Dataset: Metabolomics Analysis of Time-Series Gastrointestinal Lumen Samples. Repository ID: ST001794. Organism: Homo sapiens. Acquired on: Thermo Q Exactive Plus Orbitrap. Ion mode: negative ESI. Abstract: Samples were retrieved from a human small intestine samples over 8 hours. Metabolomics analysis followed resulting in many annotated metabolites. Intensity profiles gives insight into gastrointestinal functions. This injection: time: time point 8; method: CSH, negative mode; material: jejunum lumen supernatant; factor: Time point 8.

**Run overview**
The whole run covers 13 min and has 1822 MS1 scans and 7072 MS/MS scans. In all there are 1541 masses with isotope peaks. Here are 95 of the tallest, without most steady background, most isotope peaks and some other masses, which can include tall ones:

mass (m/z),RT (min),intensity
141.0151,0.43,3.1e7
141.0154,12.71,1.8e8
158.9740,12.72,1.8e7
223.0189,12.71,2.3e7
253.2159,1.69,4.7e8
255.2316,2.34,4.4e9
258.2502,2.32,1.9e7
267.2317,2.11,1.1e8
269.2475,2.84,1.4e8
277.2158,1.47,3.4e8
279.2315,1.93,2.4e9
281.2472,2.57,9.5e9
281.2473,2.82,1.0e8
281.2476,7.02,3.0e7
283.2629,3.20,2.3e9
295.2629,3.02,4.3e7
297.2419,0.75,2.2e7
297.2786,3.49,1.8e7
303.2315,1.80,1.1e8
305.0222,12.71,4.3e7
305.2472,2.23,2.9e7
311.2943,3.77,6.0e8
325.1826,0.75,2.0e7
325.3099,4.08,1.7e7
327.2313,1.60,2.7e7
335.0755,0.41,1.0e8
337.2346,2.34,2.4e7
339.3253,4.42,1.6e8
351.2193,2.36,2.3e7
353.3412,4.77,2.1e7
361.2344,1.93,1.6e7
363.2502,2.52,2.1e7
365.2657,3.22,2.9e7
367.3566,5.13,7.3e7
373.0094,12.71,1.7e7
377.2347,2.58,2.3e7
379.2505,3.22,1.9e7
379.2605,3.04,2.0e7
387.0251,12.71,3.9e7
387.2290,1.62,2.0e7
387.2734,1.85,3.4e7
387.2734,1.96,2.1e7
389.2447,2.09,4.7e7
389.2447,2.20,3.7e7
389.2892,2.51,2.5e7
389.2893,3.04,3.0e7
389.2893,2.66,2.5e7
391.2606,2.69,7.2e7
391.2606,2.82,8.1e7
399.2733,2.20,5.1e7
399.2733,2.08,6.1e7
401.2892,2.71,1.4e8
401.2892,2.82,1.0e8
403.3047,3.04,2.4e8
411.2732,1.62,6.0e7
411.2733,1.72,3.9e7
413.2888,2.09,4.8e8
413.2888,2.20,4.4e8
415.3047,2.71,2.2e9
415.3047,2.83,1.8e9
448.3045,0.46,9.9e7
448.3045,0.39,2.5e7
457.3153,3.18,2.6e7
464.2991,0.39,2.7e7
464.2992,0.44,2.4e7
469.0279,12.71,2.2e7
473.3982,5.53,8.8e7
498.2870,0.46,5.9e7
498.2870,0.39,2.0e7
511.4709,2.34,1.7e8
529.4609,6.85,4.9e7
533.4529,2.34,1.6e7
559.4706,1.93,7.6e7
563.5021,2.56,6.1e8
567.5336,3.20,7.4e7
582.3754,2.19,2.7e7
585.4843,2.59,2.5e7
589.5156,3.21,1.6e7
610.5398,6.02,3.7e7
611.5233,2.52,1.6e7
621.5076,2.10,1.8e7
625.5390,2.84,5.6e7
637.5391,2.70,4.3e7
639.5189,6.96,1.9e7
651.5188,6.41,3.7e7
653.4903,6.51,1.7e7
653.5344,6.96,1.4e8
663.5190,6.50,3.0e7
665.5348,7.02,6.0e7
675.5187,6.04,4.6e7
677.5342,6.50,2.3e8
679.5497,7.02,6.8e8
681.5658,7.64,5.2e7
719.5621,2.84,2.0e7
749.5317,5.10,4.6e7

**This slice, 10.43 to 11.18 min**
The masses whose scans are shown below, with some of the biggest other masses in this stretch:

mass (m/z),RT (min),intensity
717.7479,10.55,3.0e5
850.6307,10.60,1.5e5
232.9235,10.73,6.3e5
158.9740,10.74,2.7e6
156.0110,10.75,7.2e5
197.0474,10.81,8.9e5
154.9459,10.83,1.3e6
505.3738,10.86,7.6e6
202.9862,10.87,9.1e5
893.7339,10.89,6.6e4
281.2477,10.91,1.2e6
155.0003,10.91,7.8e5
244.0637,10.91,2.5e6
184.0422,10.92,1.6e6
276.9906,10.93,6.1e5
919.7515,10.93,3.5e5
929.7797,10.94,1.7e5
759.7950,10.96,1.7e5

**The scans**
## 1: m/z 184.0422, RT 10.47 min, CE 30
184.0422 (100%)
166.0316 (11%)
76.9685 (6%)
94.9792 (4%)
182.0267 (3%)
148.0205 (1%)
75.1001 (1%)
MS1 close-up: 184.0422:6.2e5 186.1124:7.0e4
Ion formula probably C8H10NO2S-. Another ion of the same compound would help confirm this.

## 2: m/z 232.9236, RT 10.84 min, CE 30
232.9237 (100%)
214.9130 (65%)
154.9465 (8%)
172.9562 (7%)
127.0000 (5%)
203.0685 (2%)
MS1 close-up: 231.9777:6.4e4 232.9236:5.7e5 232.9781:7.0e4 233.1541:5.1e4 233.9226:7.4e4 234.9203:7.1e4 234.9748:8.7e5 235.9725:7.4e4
Likely inorganic or metal-containing ion.

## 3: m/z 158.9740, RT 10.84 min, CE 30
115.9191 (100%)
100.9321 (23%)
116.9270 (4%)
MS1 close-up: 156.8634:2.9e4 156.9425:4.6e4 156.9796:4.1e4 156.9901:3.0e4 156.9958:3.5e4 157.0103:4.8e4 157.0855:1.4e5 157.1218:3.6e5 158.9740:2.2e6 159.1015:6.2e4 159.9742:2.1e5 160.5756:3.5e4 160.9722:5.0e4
Likely inorganic or metal-containing ion.

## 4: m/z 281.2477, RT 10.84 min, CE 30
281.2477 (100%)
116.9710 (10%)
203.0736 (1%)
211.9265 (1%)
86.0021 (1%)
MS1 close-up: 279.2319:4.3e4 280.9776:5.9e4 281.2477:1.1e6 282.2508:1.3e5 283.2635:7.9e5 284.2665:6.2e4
Ion formula probably C18H33O2-.

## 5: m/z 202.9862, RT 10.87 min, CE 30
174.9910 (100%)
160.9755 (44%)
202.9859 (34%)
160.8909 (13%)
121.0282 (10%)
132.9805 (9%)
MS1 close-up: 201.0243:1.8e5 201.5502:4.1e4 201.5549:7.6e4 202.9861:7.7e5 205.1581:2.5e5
Candidate ion formulas, none certain: C3H9O6P2-, score 0.26. Mass differences fit CO to 174.9910, C2H2O to 160.9755.

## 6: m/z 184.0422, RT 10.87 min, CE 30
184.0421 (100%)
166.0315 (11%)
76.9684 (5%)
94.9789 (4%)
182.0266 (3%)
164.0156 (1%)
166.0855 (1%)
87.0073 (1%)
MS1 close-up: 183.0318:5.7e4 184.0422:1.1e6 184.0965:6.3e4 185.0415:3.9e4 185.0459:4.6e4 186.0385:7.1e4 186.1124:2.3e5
Ion formula probably C8H10NO2S-. Another ion of the same compound would help confirm this.

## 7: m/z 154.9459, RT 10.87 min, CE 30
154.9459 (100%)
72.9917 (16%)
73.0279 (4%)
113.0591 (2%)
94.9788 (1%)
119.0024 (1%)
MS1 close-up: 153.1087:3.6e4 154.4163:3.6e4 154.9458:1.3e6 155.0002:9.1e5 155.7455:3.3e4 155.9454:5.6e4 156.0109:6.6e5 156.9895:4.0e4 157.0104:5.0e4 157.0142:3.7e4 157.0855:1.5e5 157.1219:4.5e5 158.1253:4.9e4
Not annotated.

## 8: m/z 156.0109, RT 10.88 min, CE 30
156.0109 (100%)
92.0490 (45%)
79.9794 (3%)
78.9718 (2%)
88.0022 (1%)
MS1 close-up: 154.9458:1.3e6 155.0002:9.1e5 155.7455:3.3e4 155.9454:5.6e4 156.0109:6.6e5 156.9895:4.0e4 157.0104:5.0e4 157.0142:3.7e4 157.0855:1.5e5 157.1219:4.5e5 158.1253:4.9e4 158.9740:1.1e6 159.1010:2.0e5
Candidate ion formulas, none certain: C6H6NO2S-, score 0.66. If right, neutral C6H7NO2S, [M-H]-.

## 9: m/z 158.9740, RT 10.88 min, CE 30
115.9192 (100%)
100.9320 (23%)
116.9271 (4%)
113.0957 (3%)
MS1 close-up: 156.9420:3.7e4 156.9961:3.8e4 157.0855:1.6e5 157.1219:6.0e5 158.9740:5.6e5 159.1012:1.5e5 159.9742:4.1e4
Likely inorganic or metal-containing ion.

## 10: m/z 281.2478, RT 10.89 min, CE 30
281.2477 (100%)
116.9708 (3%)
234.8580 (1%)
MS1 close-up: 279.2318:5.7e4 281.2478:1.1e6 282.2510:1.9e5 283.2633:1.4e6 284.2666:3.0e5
Ion formula probably C18H33O2-. This scan alone may not settle the call.

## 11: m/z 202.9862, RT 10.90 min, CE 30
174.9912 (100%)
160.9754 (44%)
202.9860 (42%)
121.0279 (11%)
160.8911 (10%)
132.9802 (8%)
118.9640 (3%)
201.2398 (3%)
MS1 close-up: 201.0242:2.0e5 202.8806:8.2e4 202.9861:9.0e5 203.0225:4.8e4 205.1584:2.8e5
Candidate ion formulas, none certain: C3H9O6P2-, score 0.30; C6H4ClN2O4-, score 0.09. Mass differences fit CO to 174.9912, C2H2O to 160.9754.

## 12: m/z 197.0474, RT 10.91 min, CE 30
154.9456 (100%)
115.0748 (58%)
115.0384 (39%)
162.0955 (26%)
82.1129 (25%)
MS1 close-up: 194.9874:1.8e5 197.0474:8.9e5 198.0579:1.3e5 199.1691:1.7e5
Likely inorganic or metal-containing ion. This scan alone may not settle the call.

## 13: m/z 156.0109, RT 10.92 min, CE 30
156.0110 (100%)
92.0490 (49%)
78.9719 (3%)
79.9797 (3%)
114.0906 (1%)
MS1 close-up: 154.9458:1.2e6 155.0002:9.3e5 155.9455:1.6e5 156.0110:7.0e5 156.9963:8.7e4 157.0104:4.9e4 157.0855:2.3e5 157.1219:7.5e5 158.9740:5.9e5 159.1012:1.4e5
Candidate ion formulas, none certain: C6H6NO2S-, score 0.66. If right, neutral C6H7NO2S, [M-H]-.

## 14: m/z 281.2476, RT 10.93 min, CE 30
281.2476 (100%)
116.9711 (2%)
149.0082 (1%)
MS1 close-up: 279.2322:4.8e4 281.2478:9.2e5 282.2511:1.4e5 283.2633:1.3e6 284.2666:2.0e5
Ion formula C18H33O2-; adduct and structure open. This scan alone may not settle the call.

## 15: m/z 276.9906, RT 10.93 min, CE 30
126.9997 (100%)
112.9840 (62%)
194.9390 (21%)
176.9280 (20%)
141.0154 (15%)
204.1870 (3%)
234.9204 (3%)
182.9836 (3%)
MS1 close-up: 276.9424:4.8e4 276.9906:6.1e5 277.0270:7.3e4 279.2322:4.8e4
Likely inorganic or metal-containing ion.

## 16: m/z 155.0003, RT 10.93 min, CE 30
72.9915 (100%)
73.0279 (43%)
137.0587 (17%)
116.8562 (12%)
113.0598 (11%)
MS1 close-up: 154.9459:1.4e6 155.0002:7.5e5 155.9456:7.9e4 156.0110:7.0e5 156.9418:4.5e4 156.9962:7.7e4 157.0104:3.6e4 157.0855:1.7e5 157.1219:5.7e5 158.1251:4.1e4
Candidate ion formulas, none certain: C3H7O5S-, score 0.38. The spectrum may be mixed.

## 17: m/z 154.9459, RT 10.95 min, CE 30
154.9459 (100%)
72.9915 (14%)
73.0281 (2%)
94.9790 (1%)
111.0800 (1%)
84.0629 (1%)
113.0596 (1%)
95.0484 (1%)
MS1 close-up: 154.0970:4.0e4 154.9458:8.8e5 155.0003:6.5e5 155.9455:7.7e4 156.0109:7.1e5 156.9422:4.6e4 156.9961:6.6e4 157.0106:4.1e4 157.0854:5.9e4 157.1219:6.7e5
No annotation.

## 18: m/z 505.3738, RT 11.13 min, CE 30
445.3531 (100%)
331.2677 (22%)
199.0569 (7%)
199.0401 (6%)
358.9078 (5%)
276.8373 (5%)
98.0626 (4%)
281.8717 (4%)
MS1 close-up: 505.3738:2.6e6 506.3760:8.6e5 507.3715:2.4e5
Ion formula probably C27H53O8-.
Annotated peaks:
m/z 445.3531 C25H49O6- (loss of C2H4O2)

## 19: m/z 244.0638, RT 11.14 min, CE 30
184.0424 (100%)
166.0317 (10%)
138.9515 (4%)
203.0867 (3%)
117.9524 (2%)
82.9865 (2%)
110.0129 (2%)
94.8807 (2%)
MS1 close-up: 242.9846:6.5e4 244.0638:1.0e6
Ion formula probably C10H14NO4S-. This scan alone may not settle the call.
Annotated peaks:
m/z 166.0317 C8H8NOS- (loss of C2H6O3)
m/z 184.0424 C8H10NO2S- (loss of C2H4O2)

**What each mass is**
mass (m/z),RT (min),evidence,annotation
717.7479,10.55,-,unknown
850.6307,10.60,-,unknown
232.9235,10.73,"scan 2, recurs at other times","probably an inorganic or metal-containing ion (perhaps background, or a peak's tail)"
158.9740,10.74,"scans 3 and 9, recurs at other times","probably an inorganic or metal-containing ion (perhaps background, or a peak's tail)"
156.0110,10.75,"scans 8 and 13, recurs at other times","unknown (perhaps background, or a peak's tail)"
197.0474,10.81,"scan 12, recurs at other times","probably an inorganic or metal-containing ion (perhaps background, or a peak's tail)"
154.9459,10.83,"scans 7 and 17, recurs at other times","unknown (perhaps background, or a peak's tail)"
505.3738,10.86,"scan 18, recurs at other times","tentatively C27H53O8- (perhaps background, or a peak's tail)"
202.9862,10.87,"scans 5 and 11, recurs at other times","unknown (perhaps background, or a peak's tail)"
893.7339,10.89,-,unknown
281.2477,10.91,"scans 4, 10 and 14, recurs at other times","tentatively C18H33O2- (perhaps background, or a peak's tail)"
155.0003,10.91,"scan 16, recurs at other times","unknown (perhaps background, or a peak's tail)"
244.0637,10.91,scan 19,tentatively C10H14NO4S-
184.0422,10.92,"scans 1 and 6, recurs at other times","tentatively C8H10NO2S- (perhaps background, or a peak's tail)"
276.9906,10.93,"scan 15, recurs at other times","probably an inorganic or metal-containing ion (perhaps background, or a peak's tail)"
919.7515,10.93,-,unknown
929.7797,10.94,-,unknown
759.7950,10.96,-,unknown